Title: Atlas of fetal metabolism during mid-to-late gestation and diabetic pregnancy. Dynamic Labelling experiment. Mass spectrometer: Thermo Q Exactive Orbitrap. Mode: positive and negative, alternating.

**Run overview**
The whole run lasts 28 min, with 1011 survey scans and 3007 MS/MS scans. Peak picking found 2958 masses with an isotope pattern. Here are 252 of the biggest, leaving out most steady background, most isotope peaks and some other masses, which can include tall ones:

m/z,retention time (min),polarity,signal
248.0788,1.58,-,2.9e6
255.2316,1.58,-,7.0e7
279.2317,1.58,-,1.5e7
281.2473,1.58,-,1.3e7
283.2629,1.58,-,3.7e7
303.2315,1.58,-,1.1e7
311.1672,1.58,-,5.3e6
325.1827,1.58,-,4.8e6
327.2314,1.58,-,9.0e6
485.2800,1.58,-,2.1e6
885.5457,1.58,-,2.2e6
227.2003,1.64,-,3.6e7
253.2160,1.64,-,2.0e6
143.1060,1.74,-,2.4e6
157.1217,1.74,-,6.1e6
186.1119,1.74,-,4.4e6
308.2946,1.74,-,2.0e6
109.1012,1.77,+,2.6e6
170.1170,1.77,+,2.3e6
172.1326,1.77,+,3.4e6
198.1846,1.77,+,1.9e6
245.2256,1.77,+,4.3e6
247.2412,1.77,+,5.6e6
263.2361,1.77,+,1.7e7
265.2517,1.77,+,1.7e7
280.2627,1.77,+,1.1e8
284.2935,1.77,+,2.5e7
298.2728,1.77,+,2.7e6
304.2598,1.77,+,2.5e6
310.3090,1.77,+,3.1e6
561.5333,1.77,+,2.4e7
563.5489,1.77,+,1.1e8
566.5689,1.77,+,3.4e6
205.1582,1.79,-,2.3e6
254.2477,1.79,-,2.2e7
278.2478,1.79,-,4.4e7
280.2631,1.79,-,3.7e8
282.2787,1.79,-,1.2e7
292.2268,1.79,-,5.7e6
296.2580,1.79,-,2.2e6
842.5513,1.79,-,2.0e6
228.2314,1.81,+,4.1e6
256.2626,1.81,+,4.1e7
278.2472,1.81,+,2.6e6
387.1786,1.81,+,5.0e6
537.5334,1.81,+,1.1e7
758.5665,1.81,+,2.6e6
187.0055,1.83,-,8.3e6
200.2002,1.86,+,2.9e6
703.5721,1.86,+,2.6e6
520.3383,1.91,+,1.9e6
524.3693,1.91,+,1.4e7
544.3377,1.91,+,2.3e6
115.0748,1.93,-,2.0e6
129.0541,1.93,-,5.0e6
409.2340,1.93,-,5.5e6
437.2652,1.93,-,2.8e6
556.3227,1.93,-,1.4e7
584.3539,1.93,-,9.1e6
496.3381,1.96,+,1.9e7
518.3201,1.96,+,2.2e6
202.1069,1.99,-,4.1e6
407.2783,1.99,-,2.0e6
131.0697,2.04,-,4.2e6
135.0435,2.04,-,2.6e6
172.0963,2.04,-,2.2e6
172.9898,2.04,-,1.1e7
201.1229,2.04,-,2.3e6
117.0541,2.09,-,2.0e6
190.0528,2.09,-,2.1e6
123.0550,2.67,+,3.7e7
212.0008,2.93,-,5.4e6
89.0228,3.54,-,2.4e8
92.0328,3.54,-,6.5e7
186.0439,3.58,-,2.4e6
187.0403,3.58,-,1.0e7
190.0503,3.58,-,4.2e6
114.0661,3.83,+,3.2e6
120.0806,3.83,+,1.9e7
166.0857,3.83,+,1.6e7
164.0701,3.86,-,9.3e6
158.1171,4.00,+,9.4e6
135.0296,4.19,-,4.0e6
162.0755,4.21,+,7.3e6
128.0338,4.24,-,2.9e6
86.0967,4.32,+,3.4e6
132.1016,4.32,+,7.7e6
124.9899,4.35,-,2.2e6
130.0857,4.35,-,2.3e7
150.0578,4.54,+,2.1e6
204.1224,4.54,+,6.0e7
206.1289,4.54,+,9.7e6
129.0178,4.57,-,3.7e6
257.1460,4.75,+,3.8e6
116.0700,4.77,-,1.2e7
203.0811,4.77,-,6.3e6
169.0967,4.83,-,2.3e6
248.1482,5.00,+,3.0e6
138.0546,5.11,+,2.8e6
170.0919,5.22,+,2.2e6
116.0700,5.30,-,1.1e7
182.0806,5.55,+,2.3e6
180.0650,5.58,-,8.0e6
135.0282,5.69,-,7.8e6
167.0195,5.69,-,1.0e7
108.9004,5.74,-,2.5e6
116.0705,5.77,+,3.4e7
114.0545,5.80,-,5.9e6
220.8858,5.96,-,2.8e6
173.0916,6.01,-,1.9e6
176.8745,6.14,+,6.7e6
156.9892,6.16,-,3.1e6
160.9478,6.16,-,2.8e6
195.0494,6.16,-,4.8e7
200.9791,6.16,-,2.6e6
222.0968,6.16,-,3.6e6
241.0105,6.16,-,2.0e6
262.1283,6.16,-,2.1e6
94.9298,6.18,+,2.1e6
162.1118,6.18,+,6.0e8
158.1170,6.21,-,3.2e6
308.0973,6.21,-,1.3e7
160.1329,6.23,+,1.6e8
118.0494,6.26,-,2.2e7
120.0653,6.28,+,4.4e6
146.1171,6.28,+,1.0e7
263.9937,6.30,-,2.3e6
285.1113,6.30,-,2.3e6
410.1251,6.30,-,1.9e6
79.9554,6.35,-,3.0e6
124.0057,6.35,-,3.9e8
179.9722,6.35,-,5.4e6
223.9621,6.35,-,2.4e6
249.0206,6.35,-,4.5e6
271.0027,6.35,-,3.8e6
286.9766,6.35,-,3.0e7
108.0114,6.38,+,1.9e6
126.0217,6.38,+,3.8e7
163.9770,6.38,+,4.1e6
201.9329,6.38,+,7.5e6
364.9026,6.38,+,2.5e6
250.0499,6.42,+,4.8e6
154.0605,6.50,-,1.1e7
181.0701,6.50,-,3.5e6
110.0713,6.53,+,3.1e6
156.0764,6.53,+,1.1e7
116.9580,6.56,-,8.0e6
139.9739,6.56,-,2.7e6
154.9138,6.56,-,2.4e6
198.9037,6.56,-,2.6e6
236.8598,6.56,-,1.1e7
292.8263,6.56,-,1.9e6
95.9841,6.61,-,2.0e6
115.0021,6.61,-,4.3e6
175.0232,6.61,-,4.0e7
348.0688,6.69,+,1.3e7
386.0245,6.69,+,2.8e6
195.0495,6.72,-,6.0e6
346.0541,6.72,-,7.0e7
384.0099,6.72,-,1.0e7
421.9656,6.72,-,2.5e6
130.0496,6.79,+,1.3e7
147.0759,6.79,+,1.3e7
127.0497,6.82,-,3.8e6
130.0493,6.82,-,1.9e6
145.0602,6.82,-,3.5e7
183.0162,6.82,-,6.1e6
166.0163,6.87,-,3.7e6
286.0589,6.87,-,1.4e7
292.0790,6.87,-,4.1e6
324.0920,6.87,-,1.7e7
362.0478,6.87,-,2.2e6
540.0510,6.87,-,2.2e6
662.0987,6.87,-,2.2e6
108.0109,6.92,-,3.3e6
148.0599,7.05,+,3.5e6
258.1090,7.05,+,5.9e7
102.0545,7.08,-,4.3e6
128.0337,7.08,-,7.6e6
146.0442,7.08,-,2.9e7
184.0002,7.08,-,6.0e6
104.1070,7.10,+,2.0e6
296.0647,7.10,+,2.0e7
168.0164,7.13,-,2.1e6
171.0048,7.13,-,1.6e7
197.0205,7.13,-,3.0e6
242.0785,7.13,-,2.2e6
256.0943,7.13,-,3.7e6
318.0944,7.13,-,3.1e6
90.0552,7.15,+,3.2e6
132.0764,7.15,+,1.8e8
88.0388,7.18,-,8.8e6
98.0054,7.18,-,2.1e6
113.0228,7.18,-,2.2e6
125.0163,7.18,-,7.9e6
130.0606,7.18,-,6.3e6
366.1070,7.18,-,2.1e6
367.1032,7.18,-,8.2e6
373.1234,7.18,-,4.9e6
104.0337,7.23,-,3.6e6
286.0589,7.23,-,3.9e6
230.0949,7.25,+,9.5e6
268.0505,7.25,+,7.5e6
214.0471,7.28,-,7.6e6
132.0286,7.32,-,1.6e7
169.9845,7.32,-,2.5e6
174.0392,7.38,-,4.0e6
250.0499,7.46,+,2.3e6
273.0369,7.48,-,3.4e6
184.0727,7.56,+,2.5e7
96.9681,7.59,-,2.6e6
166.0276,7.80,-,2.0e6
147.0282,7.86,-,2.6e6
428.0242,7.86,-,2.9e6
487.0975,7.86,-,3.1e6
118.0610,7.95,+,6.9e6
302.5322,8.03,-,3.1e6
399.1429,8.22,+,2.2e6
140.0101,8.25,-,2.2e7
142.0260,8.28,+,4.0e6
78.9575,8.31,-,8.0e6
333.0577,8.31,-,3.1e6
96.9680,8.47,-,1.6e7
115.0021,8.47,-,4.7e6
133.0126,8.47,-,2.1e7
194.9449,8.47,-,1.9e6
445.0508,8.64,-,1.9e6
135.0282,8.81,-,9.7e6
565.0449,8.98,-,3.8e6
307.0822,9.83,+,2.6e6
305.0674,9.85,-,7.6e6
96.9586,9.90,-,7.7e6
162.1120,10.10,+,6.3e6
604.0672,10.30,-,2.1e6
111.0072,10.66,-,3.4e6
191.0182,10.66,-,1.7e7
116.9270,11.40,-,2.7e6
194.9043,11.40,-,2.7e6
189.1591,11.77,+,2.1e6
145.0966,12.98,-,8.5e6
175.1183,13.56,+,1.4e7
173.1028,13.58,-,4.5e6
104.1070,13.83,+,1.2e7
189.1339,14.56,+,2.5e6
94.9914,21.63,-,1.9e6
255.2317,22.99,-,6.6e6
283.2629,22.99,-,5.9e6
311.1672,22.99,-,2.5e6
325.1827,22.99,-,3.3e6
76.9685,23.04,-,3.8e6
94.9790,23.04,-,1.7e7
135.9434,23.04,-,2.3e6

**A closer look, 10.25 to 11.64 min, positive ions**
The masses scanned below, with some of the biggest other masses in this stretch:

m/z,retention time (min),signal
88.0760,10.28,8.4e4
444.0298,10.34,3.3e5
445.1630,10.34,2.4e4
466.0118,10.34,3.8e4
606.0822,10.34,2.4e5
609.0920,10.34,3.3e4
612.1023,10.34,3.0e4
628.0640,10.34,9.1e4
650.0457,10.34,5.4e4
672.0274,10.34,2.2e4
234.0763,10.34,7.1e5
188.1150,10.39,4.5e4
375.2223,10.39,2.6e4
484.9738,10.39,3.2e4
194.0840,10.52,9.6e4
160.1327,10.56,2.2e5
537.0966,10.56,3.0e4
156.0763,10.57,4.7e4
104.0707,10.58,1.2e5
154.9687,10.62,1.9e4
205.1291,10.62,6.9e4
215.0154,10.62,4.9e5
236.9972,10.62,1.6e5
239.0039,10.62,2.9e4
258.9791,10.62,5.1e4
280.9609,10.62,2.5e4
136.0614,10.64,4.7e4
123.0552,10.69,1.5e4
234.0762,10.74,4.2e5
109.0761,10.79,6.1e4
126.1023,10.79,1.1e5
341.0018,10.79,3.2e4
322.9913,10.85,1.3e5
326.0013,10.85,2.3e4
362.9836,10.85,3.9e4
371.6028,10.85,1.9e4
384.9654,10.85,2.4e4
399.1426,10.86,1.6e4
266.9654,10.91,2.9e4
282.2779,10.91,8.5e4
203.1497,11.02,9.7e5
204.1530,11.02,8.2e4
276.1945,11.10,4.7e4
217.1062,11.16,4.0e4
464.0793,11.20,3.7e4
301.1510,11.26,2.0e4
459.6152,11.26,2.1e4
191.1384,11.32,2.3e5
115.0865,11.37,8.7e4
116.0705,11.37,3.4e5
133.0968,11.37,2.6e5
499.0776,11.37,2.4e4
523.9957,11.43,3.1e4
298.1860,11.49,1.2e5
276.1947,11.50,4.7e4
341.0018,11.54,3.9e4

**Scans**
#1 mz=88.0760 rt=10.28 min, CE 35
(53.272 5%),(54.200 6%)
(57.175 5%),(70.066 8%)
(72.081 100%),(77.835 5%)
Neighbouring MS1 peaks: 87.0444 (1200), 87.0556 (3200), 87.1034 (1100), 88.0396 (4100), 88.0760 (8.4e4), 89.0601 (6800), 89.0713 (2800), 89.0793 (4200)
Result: The ion is C4H10NO+.

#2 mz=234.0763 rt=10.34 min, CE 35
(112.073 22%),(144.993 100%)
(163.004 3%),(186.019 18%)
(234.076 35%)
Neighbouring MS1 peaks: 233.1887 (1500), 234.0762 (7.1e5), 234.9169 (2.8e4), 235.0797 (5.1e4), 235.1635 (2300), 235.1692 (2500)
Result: Tentatively C[N+](C)(CCO)CCCS(=O)(=O)[O-] (C7H17NO4S, [M+Na]+). Estimated probability 0.53. Class: Organic sulfonic acids and derivatives.
Possible structures for C7H17NO4S [M+Na]+ (probability): C[N+](C)(CCO)CCCS(=O)(=O)[O-] (53%); not listed (47%)
Peak assignments: 112.073 C4H11NNaO+; 144.993 C3H6NaO3S+; 234.076 precursor

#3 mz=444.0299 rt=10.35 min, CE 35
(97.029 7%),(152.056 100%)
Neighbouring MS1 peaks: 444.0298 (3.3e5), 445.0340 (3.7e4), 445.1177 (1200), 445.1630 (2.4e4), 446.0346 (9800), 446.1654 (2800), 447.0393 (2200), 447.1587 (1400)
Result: [M+H]+ of C10H15N5O11P2, probably Guanosine diphosphate, Nc1nc(=O)c2ncn(C3OC(COP(=O)(O)OP(=O)(O)O)C(O)C3O)c2[nH]1. Estimated probability 0.74.
Possible structures for C10H15N5O11P2 [M+H]+ (probability): Guanosine diphosphate, Nc1nc(=O)c2ncn(C3OC(COP(=O)(O)OP(=O)(O)O)C(O)C3O)c2[nH]1 (74%); not listed (26%)
Peak assignments: 97.029 C5H5O2+; 152.056 C5H6N5O+ protonated guanine

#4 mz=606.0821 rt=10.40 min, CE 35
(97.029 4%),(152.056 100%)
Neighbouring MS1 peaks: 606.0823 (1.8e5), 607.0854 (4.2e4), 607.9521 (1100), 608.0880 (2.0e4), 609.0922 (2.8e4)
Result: Ion C16H26N5O16P2+, likely [M+H]+ of C16H25N5O16P2; structure open. Estimated probability 0.97.
Peak assignments: 97.029 C5H5O2+; 152.056 C5H6N5O+

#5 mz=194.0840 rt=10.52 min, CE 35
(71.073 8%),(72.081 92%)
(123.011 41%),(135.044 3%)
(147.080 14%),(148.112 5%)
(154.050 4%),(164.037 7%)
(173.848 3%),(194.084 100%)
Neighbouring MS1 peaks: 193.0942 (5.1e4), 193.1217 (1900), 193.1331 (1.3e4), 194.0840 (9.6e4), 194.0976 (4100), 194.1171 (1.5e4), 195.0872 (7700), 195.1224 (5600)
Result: Tentative composition C7H16NO3S+. Estimated probability 0.77.
Peak assignments: 72.081 C4H10N+; 123.011 C3H7O3S+; 164.037 C5H10NO3S+; 194.084 precursor

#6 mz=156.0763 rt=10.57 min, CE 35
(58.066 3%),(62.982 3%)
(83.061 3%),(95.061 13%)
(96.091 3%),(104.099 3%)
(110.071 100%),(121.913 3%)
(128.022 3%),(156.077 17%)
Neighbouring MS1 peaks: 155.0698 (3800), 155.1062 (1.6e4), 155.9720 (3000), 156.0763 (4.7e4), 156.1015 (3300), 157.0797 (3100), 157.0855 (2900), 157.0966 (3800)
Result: [M+H]+ of C6H9N3O2, probably histidine, NC(Cc1c[nH]cn1)C(=O)O. Estimated probability 0.89.
Possible structures for C6H9N3O2 [M+H]+ (probability): histidine, NC(Cc1c[nH]cn1)C(=O)O (89%); not listed (11%)
Peak assignments: 95.061 C5H7N2+; 110.071 C5H8N3+ histidine immonium; 156.077 precursor

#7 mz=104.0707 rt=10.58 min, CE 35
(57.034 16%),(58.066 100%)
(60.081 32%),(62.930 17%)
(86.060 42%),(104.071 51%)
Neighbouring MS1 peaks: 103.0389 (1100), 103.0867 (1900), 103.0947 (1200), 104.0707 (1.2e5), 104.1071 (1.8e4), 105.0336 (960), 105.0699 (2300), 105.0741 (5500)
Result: [M+H]+ of C4H9NO2; a weak lead is 3-aminoisobutanoic acid, CC(CN)C(=O)O or something close to it. Estimated probability 0.56.
Possible structures for C4H9NO2 [M+H]+ (probability): 3-aminoisobutanoic acid, CC(CN)C(=O)O (34%); not listed (66%)
Peak assignments: 57.034 C3H5O+; 58.066 C3H8N+; 60.081 C3H10N+; 86.060 C4H8NO+; 104.071 precursor

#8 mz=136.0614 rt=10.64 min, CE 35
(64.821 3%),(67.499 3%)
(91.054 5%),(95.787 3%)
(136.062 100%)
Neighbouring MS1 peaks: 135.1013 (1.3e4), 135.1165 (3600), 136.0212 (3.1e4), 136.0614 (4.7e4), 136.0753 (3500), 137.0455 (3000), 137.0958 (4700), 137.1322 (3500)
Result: The ion is C5H6N5+. May be an in-source fragment.

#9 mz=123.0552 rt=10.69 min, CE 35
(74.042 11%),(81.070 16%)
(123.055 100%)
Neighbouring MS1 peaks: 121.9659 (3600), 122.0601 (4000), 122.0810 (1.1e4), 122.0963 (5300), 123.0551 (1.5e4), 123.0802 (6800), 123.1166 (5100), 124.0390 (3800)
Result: The ion is C6H7N2O+. This scan alone may not settle the call.

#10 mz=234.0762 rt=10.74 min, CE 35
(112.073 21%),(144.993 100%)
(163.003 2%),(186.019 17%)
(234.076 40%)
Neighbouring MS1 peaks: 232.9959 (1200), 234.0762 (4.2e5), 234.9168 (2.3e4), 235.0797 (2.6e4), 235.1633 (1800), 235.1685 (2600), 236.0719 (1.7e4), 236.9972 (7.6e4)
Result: Tentatively C[N+](C)(CCO)CCCS(=O)(=O)[O-] (C7H17NO4S, [M+Na]+). Estimated probability 0.53.
Possible structures for C7H17NO4S [M+Na]+ (probability): C[N+](C)(CCO)CCCS(=O)(=O)[O-] (53%); not listed (47%)
Peak assignments: 112.073 C4H11NNaO+; 144.993 C3H6NaO3S+; 234.076 precursor

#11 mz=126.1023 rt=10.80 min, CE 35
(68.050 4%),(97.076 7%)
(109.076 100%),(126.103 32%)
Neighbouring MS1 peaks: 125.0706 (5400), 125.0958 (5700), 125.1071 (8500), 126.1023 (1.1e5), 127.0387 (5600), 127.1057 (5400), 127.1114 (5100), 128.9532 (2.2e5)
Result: The ion is C6H12N3+. This scan alone may not settle the call. Estimated probability 0.97.
Peak assignments: 97.076 C5H9N2+; 109.076 C6H9N2+; 126.103 precursor

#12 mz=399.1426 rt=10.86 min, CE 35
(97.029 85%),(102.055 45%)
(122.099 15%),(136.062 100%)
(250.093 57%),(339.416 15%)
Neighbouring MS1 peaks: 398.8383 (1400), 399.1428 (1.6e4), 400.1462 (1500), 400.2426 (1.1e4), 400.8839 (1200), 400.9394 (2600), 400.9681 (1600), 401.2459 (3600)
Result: The ion is C15H23N6O5S+. Estimated probability 1.00.
Peak assignments: 97.029 C5H5O2+; 102.055 C4H8NO2+; 136.062 C5H6N5+; 250.093 C10H12N5O3+

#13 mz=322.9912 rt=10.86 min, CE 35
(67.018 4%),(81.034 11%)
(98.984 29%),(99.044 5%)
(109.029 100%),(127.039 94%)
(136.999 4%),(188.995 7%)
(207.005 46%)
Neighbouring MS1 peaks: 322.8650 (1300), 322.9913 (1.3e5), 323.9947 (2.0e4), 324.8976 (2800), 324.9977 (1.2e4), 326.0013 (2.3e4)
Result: The ion is C6H13O11P2+. Estimated probability 1.00.
Peak assignments: 81.034 C5H5O+; 98.984 H4O4P+; 99.044 C5H7O2+; 109.029 C6H5O2+; 127.039 C6H7O3+

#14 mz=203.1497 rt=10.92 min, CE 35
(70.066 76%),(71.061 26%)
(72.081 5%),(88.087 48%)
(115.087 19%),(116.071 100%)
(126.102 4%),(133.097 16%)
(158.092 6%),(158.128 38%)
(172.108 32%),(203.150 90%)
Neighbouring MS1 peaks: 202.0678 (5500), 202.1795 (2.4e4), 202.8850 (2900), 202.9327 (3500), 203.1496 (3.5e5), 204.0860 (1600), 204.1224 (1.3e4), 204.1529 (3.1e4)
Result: Symmetric dimethylarginine, C8H18N4O2, [M+H]+, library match (level 2). SMILES CN=C(NC)NCCCC(N)C(=O)O Could also be N,N-dimethylarginine (CN(C)C(=N)NCCCC(N)C(=O)O).
Peak assignments: 70.066 C4H8N+; 71.061 C3H7N2+; 72.081 C4H10N+; 88.087 C3H10N3+; 115.087 C5H11N2O+; 116.071 C5H10NO2+; 126.102 C6H12N3+; 133.097 C5H13N2O2+; 158.128 C7H16N3O+; 172.108 C7H14N3O2+; 203.150 precursor

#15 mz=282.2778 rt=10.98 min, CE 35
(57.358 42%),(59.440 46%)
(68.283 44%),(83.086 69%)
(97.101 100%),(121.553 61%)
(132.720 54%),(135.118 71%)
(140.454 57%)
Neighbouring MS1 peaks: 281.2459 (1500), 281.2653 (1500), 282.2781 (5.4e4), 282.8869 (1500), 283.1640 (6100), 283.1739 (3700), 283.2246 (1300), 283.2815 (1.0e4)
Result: The ion is C18H36NO+. Some main peaks are unassigned, so the spectrum may be mixed.

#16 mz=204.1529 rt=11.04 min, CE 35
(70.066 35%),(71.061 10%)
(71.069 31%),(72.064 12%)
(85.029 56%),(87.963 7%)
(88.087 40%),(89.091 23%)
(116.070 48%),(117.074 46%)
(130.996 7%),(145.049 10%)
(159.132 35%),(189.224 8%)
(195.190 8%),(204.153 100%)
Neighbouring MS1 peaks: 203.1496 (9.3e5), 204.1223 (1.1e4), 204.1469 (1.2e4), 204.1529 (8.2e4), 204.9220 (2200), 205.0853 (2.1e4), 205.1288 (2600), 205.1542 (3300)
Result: [M+H]+ of C8H18N4O2; a weak lead is Symmetric dimethylarginine, CN=C(NC)NCCCC(N)C(=O)O or something close to it. What was isolated is the M+1 isotope of that ion. Estimated probability 0.65.

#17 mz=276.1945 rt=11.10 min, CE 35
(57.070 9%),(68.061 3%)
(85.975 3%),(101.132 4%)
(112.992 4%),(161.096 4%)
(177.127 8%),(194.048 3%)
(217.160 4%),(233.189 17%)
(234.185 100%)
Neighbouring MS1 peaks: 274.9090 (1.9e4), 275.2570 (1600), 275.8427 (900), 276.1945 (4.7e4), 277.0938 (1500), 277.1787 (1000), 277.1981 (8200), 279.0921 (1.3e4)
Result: The ion is C17H26NO2+. Estimated probability 0.93.
Possible structures for C17H25NO2 [M+H]+ (probability): CC(C)(C)c1cc(C2CC(=O)N2)cc(C(C)(C)C)c1O (in silico) (10%); 3-(3,5-ditert-butyl-2-hydroxyphenyl)prop-2-enamide, CC(C)(C)c1cc(C=CC(N)=O)c(O)c(C(C)(C)C)c1 (3%); not listed (87%)
Peak assignments: 57.070 C4H9+; 161.096 C11H13O+; 177.127 C12H17O+; 233.189 C16H25O+; 234.185 C15H24NO+

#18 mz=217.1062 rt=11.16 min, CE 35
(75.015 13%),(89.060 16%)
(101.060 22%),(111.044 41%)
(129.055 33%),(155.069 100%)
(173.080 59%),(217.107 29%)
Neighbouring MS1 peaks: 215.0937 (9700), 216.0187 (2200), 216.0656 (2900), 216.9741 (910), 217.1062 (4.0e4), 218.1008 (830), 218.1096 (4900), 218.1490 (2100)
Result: [M+H]+ of C10H16O5; a weak lead is Lactone G (AA-DEG), O=C1CCCCC(=O)OCCOCCO1 or something close to it. Estimated probability 0.61.
Possible structures for C10H16O5 [M+H]+ (probability): Lactone G (AA-DEG), O=C1CCCCC(=O)OCCOCCO1 (30%); not listed (70%)
Peak assignments: 89.060 C4H9O2+; 101.060 C5H9O2+; 111.044 C6H7O2+; 129.055 C6H9O3+; 155.069 C8H11O3+; 173.080 C8H13O4+; 217.107 precursor

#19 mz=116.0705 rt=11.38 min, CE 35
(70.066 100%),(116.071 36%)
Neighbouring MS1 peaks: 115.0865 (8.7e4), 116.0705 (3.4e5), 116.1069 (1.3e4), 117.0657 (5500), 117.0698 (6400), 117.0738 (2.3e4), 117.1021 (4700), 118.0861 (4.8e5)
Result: The ion is C5H10NO2+. May be an in-source fragment. Estimated probability 1.00.
Peak assignments: 70.066 C4H8N+; 116.071 precursor

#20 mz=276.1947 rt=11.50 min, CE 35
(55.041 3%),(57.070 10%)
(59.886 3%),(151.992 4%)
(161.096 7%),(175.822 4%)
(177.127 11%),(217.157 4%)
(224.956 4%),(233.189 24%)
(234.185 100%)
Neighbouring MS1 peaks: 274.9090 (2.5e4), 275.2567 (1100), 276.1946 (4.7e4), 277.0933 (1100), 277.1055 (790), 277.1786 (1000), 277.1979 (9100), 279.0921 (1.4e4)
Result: The ion is C17H26NO2+. Estimated probability 0.93.
Possible structures for C17H25NO2 [M+H]+ (probability): CC(C)(C)c1cc(C2CC(=O)N2)cc(C(C)(C)C)c1O (in silico) (10%); 3-(3,5-ditert-butyl-2-hydroxyphenyl)prop-2-enamide, CC(C)(C)c1cc(C=CC(N)=O)c(O)c(C(C)(C)C)c1 (3%); not listed (87%)
Peak assignments: 57.070 C4H9+; 161.096 C11H13O+; 177.127 C12H17O+; 233.189 C16H25O+; 234.185 C15H24NO+

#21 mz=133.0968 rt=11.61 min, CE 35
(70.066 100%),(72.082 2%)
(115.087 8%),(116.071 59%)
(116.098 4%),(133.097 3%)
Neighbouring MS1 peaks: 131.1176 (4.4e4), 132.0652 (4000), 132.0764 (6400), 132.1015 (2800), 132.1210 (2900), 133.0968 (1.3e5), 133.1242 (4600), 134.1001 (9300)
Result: [M+H]+ of C5H12N2O2, probably Ornithine, NCCCC(N)C(=O)O. Estimated probability 0.83.
Possible structures for C5H12N2O2 [M+H]+ (probability): Ornithine, NCCCC(N)C(=O)O (83%); not listed (17%)
Peak assignments: 70.066 C4H8N+; 115.087 C5H11N2O+; 116.071 C5H10NO2+; 133.097 precursor

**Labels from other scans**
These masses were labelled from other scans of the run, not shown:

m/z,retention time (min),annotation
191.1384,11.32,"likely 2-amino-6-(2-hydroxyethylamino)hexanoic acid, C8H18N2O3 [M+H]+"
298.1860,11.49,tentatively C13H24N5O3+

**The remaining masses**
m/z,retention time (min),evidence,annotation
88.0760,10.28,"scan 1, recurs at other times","probably C4H10NO+ (perhaps background, or a peak's tail)"
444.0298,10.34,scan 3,"likely Guanosine diphosphate, C10H15N5O11P2 [M+H]+"
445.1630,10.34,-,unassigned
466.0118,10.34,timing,probably [M+Na]+ of the molecule that gives 444.0298 (likely Guanosine diphosphate)
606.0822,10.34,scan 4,probably C16H25N5O16P2 [M+H]+
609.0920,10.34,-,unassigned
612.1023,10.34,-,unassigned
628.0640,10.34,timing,probably [M+Na]+ of the molecule that gives 606.0822 (C16H25N5O16P2)
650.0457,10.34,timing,probably [M+2Na-H]+ of the molecule that gives 606.0822 (C16H25N5O16P2)
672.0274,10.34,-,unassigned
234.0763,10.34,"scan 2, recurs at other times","tentatively C[N+](C)(CCO)CCCS(=O)(=O)[O-], C7H17NO4S [M+Na]+, usually a lab contaminant (perhaps background, or a peak's tail)"
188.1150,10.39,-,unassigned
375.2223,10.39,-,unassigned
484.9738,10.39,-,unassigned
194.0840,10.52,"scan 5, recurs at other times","tentatively C7H16NO3S+ (perhaps background, or a peak's tail)"
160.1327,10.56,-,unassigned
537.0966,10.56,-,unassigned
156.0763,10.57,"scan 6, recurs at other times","likely histidine, C6H9N3O2 [M+H]+ (perhaps background, or a peak's tail)"
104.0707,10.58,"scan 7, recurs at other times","tentatively 3-aminoisobutanoic acid or an isomer, C4H9NO2 [M+H]+ (perhaps background, or a peak's tail)"
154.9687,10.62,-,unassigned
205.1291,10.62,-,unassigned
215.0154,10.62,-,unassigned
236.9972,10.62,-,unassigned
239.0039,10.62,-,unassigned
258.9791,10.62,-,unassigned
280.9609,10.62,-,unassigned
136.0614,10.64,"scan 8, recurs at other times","probably C5H6N5+ (perhaps background, or a peak's tail)"
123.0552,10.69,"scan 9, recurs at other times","probably C6H7N2O+ (perhaps background, or a peak's tail)"
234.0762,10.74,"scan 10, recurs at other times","tentatively C[N+](C)(CCO)CCCS(=O)(=O)[O-], C7H17NO4S [M+Na]+, usually a lab contaminant (perhaps background, or a peak's tail)"
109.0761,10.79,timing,probably an in-source fragment of the molecule that gives 126.1023 (C6H12N3+)
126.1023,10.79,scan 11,probably C6H12N3+
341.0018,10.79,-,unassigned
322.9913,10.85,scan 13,C6H13O11P2+
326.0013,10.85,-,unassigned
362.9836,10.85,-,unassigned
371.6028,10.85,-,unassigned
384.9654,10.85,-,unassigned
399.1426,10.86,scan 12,C15H23N6O5S+
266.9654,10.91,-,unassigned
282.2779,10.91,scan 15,probably C18H36NO+ (the spectrum may be mixed)
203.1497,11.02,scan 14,"putatively Symmetric dimethylarginine or an isomer, C8H18N4O2 [M+H]+"
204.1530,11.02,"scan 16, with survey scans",probably an isotope peak of 203.1497
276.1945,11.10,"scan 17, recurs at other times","C17H26NO2+ (perhaps background, or a peak's tail)"
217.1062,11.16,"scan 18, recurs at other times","tentatively Lactone G (AA-DEG) or an isomer, C10H16O5 [M+H]+, usually a lab contaminant (perhaps background, or a peak's tail)"
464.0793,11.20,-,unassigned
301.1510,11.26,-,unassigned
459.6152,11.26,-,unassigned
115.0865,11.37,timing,probably [M+H-H2O]+ of the molecule that gives 133.0968 (likely Ornithine)
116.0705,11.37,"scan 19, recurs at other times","C5H10NO2+ (perhaps background, or a peak's tail)"
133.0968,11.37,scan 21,"likely Ornithine, C5H12N2O2 [M+H]+"
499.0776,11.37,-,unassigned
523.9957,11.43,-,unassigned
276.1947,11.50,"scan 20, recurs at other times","C17H26NO2+ (perhaps background, or a peak's tail)"
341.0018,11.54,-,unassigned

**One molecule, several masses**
- At 10.34 min, 2 masses probably come from one molecule, likely Guanosine diphosphate (C10H15N5O11P2): 444.0298 [M+H]+ and 466.0118 [M+Na]+.
- At 10.34 min, 3 masses probably come from one molecule, C16H25N5O16P2: 606.0822 [M+H]+, 628.0640 [M+Na]+ and 650.0457 [M+2Na-H]+.
- At 11.37 min, 2 masses probably come from one molecule, likely Ornithine (C5H12N2O2): 133.0968 [M+H]+ and 115.0865 [M+H-H2O]+.